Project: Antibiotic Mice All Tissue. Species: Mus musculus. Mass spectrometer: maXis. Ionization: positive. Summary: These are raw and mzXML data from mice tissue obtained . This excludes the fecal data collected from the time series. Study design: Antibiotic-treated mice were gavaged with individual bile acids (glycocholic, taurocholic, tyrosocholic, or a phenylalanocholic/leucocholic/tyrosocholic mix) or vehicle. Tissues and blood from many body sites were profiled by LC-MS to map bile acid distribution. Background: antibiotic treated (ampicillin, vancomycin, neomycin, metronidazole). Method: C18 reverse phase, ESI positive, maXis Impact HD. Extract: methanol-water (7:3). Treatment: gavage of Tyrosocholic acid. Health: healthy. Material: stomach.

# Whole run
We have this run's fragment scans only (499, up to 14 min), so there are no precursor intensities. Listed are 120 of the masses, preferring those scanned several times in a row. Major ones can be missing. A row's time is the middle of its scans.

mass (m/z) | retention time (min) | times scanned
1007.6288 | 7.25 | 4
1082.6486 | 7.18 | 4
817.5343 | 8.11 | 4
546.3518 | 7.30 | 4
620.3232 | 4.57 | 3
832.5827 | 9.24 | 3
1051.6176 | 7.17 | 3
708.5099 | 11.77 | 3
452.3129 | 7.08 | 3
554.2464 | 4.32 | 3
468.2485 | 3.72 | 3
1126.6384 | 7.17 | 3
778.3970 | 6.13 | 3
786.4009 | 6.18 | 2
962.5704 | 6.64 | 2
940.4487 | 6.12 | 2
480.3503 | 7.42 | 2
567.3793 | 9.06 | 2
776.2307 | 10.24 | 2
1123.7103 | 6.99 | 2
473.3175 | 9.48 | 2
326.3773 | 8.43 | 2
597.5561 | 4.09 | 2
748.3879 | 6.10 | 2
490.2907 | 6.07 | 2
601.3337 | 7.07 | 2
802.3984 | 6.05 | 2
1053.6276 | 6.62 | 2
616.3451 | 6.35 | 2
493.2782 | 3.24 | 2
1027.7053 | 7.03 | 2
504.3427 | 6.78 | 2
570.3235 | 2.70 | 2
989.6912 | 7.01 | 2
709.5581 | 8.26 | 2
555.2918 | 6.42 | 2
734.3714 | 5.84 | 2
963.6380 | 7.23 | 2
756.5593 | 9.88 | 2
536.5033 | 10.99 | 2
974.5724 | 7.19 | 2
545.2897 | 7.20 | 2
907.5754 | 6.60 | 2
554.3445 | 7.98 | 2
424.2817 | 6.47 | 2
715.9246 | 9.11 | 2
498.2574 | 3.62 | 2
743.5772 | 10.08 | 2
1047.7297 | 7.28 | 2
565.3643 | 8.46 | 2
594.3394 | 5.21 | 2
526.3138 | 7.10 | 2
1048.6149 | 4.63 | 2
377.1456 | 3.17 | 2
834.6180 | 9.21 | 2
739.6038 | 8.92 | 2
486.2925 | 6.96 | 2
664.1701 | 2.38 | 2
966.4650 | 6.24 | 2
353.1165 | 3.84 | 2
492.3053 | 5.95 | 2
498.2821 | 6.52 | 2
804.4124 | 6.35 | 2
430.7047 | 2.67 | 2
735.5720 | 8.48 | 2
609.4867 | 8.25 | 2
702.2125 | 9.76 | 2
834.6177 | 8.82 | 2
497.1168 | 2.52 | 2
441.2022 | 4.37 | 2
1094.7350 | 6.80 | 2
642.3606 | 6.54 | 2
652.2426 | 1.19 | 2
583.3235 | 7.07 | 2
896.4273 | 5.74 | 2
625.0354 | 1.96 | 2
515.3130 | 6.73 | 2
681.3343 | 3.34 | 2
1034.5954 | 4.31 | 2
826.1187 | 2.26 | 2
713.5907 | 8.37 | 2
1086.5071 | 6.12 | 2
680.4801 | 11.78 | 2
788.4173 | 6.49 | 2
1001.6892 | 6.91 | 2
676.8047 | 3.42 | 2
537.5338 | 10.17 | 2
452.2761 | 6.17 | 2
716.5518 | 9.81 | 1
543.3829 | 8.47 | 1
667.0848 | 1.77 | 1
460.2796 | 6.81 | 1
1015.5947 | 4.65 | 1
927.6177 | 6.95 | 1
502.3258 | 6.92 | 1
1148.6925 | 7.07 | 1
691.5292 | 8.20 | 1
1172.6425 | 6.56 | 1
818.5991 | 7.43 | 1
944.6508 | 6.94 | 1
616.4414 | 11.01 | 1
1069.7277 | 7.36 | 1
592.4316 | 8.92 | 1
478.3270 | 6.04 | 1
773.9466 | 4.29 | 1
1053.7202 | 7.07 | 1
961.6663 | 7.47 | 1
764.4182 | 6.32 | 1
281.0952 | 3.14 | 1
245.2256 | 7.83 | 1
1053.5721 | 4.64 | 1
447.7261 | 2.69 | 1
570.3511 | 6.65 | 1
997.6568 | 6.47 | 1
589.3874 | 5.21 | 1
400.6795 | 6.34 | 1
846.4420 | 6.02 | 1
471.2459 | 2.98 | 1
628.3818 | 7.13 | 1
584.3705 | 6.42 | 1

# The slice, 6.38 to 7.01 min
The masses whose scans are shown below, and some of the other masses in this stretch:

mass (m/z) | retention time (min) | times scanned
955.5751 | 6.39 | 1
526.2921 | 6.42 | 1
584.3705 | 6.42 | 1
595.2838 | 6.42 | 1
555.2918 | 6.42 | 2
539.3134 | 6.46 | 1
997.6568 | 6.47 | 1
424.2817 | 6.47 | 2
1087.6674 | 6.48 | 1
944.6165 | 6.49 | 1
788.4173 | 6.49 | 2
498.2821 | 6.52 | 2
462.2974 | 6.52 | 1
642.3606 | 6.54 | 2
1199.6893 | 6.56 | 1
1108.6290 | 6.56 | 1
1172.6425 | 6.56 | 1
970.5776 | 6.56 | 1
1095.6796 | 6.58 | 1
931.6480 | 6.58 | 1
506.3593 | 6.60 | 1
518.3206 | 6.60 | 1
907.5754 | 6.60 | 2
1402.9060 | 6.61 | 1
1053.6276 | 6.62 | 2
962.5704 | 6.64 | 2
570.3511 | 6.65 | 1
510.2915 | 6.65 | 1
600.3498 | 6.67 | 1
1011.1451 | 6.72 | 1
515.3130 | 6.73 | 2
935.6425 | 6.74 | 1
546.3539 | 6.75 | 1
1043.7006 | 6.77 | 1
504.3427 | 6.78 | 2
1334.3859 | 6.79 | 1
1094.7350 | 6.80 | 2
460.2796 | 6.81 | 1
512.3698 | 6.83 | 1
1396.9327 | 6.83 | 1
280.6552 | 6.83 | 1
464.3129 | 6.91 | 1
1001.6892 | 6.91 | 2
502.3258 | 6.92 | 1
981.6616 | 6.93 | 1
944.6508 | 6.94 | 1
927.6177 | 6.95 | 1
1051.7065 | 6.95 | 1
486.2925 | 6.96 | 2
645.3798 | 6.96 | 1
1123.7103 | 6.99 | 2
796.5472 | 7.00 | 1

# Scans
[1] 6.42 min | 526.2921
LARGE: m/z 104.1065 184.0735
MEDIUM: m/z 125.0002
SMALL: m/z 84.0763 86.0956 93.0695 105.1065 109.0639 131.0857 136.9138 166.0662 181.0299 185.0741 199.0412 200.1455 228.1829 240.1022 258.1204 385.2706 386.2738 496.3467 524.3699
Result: Composition C27H45NO7P+; not identified further. This scan alone may not settle the call. (p = 0.94).
Peak assignments: 240.1022: C15H14NO2+ | 184.0735: C5H15NO4P+ | 131.0857: C10H11+ | 125.0002: C2H6O4P+ | 104.1065: C5H14NO+ | 86.0956: C5H12N+

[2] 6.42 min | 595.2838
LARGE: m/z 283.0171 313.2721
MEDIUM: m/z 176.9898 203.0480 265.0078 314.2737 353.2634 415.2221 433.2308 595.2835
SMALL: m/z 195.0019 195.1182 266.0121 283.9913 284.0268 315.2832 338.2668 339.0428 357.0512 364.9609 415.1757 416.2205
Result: Likely the lipid LPI 16:0 (C25H49O12P, [M+Na]+). (p = 0.81).
Peak assignments: 595.2835: C25H49NaO12P+ precursor | 433.2308: C19H39NaO7P+ | 415.2221: C19H37NaO6P+ | 353.2634: C19H38NaO4+ | 313.2721: C19H37O3+ | 283.0171: C6H13NaO9P+ | 265.0078: C6H11NaO8P+ | 195.0019: C3H9NaO6P+

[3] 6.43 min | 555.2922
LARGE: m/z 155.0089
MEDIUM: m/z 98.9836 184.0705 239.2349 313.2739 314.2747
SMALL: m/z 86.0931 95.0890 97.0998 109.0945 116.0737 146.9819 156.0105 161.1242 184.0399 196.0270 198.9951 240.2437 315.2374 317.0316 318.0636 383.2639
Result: Best ion formula, uncertain: C25H48O11P+. This ion alone may not settle the call. (p = 0.66).
Peak assignments: 383.2639: C18H39O8+ | 313.2739: C19H37O3+ | 239.2349: C16H31O+ | 155.0089: C3H8O5P+ | 98.9836: H4O4P+

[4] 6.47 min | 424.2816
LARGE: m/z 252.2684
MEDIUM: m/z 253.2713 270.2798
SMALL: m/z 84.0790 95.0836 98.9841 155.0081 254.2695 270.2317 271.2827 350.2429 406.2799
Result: Tentatively the lipid LPE O-15:1 (C20H42NO6P, [M+H]+). This scan alone may not settle the call. (p = 0.80).
Peak assignments: 350.2429: C17H37NO4P+ | 252.2684: C17H34N+

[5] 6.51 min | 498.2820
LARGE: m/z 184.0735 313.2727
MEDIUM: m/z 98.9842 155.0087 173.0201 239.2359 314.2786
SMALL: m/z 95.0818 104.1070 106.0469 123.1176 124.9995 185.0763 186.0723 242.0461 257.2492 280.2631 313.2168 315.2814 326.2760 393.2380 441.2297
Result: Tentatively the lipid LPS 16:0 (C22H44NO9P, [M+H]+). (p = 0.67).
Peak assignments: 313.2727: C19H37O3+ | 280.2631: C18H34NO+ | 239.2359: C16H31O+ | 184.0735: C5H15NO4P+ | 173.0201: C3H10O6P+ | 124.9995: C2H6O4P+ | 104.1070: C5H14NO+ | 98.9842: H4O4P+

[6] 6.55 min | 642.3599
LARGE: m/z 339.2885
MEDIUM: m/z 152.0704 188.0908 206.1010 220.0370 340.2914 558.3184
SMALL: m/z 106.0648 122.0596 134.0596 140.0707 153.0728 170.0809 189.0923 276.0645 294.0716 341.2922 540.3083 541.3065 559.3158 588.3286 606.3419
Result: By mass alone: 170.0809 C8H12NO3+, 152.0704 C8H10NO2+, 140.0707 C7H10NO2+, 122.0596 C7H8NO+.

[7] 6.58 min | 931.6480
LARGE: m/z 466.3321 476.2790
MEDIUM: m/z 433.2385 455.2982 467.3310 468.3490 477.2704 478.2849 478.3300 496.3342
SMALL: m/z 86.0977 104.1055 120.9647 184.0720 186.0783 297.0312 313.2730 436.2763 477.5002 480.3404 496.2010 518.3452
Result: Tentatively the lipid LPC O-15:1 (C23H48NO6P, [2M+H]+). This ion alone may not settle the call. (p = 0.63).
Peak assignments: 518.3452: C23H53NO9P+ | 477.5002: C33H65O+ | 476.2790: C30H38NO4+ | 313.2730: C19H37O3+ | 184.0720: C5H15NO4P+

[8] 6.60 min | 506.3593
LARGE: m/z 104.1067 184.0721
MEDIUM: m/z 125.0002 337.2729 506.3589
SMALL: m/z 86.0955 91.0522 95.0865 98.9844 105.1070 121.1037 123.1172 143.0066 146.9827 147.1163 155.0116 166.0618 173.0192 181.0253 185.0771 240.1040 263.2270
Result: Tentatively the lipid LPC O-18:2 (C26H52NO6P, [M+H]+). (p = 0.50).
Peak assignments: 506.3589: C26H53NO6P+ precursor | 337.2729: C21H37O3+ | 184.0721: C5H15NO4P+ | 125.0002: C2H6O4P+ | 104.1067: C5H14NO+ | 86.0955: C5H12N+

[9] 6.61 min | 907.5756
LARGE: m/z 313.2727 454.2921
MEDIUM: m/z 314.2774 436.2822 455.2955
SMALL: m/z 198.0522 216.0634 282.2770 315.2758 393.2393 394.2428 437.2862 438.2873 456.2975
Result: Composition C42H89N2O14P2+; not identified further. (p = 1.00).
Peak assignments: 313.2727: C19H37O3+

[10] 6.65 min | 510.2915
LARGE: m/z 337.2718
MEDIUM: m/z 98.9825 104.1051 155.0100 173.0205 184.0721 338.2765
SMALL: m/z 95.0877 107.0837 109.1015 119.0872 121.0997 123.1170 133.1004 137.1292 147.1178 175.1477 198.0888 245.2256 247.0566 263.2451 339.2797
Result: Comes out with scan 7, and together they fit one molecule, C23H48NO6P, as [2M+H]+ there and [M+2Na-H]+ here. From this scan alone: By mass alone: 133.1004 C10H13+, 123.1170 C9H15+, 109.1015 C8H13+.

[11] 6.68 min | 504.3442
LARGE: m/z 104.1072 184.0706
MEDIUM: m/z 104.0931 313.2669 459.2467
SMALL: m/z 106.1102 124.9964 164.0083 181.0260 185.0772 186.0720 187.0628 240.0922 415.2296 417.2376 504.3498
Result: Composition C26H51NO6P+; not identified further. This scan alone may not settle the call. Some main peaks are unassigned, so the spectrum may be mixed.

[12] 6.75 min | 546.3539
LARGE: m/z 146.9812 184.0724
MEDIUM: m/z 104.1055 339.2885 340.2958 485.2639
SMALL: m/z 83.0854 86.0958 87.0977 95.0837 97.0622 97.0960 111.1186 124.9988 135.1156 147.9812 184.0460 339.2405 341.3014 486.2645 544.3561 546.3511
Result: Composition C28H53NO7P+; not identified further.

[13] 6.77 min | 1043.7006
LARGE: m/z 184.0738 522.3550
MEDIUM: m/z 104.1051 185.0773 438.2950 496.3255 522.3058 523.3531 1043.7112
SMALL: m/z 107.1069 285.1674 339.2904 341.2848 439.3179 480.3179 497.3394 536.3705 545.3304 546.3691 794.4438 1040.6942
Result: Composition C52H105N2O14P2+; not identified further. Some main peaks are unassigned, so the spectrum may be mixed.

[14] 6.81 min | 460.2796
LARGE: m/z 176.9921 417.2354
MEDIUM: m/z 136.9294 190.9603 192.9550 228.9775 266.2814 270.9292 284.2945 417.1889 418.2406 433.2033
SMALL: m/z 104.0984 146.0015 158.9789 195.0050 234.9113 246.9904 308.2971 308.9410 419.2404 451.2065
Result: Tentatively the lipid LPE O-16:1 (C21H44NO6P, [M+Na]+). (p = 0.59).
Peak assignments: 417.2354: C19H39NaO6P+ | 284.2945: C18H38NO+ | 176.9921: C3H7NaO5P+

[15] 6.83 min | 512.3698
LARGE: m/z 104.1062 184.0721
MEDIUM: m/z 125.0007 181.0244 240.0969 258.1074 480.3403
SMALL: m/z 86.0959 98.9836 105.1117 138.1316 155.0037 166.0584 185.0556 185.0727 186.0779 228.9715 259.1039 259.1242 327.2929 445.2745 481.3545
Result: Ion C25H55NO7P+, likely [M+H]+ of C25H54NO7P; structure open. (p = 0.92).
Peak assignments: 185.0556: C5H14O5P+ | 184.0721: C5H15NO4P+ | 181.0244: C5H10O5P+ | 104.1062: C5H14NO+ | 86.0959: C5H12N+
Possible structures for C25H54NO7P [M+H]+ (probability): 1-O-(2-methoxyhexadecyl)-glycerol-3-phosphocholine, CCCCCCCCCCCCCCC(COCC(O)COP(=O)([O-])OCC[N+](C)(C)C)OC (0.19) | CCCCCCCCCCCCCCCC(OC)OCC(O)COP(=O)([O-])OCC[N+](C)(C)C (in silico) (0.11) | CCCCCCCCCCCCCCCCC(O)OCC(O)COP(=O)([O-])OCC[N+](C)(C)C (in silico) (0.03) | not listed (0.67)

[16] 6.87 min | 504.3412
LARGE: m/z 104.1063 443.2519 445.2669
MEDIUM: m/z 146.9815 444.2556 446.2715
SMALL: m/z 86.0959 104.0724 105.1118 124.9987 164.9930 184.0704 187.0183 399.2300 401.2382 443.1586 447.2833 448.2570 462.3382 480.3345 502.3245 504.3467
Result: Tentatively the lipid LPC O-16:0 (C24H52NO6P, [M+Na]+). (p = 0.62).
Peak assignments: 445.2669: C21H43NaO6P+ | 146.9815: C2H5NaO4P+ | 104.1063: C5H14NO+ | 86.0959: C5H12N+

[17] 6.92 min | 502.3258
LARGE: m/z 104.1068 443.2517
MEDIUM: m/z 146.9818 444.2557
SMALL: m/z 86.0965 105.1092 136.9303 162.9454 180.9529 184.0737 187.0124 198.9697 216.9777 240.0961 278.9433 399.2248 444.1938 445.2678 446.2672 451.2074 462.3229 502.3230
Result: LPC O-16:1, C24H50NO6P, [M+Na]+ (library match).
Peak assignments: 502.3230: C24H50NNaO6P+ precursor | 445.2678: C21H43NaO6P+ | 443.2517: C21H41NaO6P+ | 399.2248: C19H37NaO5P+ | 146.9818: C2H5NaO4P+ | 104.1068: C5H14NO+ | 86.0965: C5H12N+

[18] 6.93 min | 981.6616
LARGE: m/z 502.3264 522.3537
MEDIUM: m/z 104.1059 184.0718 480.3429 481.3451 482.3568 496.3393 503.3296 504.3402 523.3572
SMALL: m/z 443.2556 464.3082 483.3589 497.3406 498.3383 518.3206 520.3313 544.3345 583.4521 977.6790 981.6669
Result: Appears at about the same time as scan 17, and the two masses fit one molecule, C24H50NO6P, as [M+Na]+ there and [2M+Na]+ here. The ion is then C48H100N2NaO12P2+.
Peak assignments: 981.6669: C48H100N2NaO12P2+ precursor | 104.1059: C5H14NO+

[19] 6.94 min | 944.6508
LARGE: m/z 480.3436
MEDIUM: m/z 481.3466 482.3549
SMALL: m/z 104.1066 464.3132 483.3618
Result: Tentatively the lipid LPE O-18:2 (C23H46NO6P, [2M+NH4]+). This ion alone may not settle the call. (p = 0.62)

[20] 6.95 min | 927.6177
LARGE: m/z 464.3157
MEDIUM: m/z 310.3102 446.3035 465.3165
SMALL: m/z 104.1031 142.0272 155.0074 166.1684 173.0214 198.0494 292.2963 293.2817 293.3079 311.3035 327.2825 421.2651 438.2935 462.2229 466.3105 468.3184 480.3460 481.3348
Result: Tentatively the lipid LPE O-18:2 (C23H46NO6P, [2M+H]+). This ion alone may not settle the call. (p = 0.67).
Peak assignments: 480.3460: C31H46NO3+ | 464.3157: C30H42NO3+ | 310.3102: C20H40NO+ | 155.0074: C5H3N2O4+

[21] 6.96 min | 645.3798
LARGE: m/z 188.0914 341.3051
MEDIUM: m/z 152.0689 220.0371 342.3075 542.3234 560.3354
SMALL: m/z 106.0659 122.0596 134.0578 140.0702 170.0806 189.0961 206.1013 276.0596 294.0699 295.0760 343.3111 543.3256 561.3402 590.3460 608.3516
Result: By mass alone: 140.0702 C7H10NO2+, 122.0596 C7H8NO+.

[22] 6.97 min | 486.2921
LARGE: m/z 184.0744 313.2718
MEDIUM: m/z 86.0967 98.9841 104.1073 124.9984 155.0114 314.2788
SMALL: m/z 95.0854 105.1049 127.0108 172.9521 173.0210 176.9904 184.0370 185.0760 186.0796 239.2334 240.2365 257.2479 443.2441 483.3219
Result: Appears at about the same time as scan 20, and the two masses fit one molecule, C23H46NO6P, as [2M+H]+ there and [M+Na]+ here. Without that clue: By mass alone: 104.1073 C5H14NO+, 95.0854 C7H11+, 86.0967 C5H12N+.

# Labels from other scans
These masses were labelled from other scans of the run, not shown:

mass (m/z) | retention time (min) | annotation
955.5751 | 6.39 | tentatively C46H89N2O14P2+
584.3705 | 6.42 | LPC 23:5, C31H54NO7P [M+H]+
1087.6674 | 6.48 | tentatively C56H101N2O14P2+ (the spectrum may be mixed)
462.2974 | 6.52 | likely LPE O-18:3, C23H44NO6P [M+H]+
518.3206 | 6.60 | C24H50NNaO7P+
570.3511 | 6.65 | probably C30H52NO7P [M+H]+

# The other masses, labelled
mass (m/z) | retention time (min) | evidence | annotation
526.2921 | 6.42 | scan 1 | probably C27H45NO7P+
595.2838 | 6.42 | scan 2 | likely LPI 16:0, C25H49O12P [M+Na]+
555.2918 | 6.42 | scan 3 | tentatively C25H48O11P+
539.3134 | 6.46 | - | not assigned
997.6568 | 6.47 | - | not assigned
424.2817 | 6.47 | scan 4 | tentatively LPE O-15:1, C20H42NO6P [M+H]+
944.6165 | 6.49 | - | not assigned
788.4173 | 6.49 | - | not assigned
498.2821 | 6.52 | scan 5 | tentatively LPS 16:0, C22H44NO9P [M+H]+
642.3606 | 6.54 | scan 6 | not assigned
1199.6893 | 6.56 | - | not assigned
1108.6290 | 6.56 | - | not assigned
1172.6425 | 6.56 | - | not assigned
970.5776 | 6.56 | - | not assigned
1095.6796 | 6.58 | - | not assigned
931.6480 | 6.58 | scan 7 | tentatively LPC O-15:1, C23H48NO6P [2M+H]+
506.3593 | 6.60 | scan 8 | tentatively LPC O-18:2, C26H52NO6P [M+H]+
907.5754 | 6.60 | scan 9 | C42H89N2O14P2+
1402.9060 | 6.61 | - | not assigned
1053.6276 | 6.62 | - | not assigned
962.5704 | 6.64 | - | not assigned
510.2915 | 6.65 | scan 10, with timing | probably [M+2Na-H]+ of the molecule that gives 931.6480 (tentatively LPC O-15:1)
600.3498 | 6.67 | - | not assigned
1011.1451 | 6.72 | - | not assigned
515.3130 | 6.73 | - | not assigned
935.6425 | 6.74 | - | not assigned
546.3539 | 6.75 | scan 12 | probably C28H53NO7P+
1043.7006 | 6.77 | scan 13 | probably C52H105N2O14P2+ (the spectrum may be mixed)
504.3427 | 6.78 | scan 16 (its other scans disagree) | tentatively LPC O-16:0, C24H52NO6P [M+Na]+
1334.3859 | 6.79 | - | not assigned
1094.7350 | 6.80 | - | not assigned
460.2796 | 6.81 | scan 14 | tentatively LPE O-16:1, C21H44NO6P [M+Na]+
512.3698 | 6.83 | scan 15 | probably C25H54NO7P [M+H]+
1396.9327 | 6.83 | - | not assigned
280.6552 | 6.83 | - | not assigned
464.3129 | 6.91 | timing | probably [M+H]+ of the molecule that gives 927.6177 (tentatively LPE O-18:2)
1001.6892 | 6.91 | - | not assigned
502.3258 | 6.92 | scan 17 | putatively LPC O-16:1, C24H50NO6P [M+Na]+
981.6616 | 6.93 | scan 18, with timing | probably [2M+Na]+ of the molecule that gives 502.3258 (putatively LPC O-16:1)
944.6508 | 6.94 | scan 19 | tentatively LPE O-18:2, C23H46NO6P [2M+NH4]+
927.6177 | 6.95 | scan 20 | tentatively LPE O-18:2, C23H46NO6P [2M+H]+
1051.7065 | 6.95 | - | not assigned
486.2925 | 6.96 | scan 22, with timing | probably [M+Na]+ of the molecule that gives 927.6177 (tentatively LPE O-18:2)
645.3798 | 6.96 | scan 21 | not assigned
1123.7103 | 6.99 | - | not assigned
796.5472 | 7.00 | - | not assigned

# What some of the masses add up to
- At 6.58 min, 2 masses probably come from one molecule, tentatively LPC O-15:1 (C23H48NO6P): 931.6480 [2M+H]+ and 510.2915 [M+2Na-H]+.
- At 6.92 min, 2 masses probably come from one molecule, putatively LPC O-16:1 (C24H50NO6P): 502.3258 [M+Na]+ and 981.6616 [2M+Na]+.
- At 6.95 min, 3 masses probably come from one molecule, tentatively LPE O-18:2 (C23H46NO6P): 927.6177 [2M+H]+, 464.3129 [M+H]+ and 486.2925 [M+Na]+.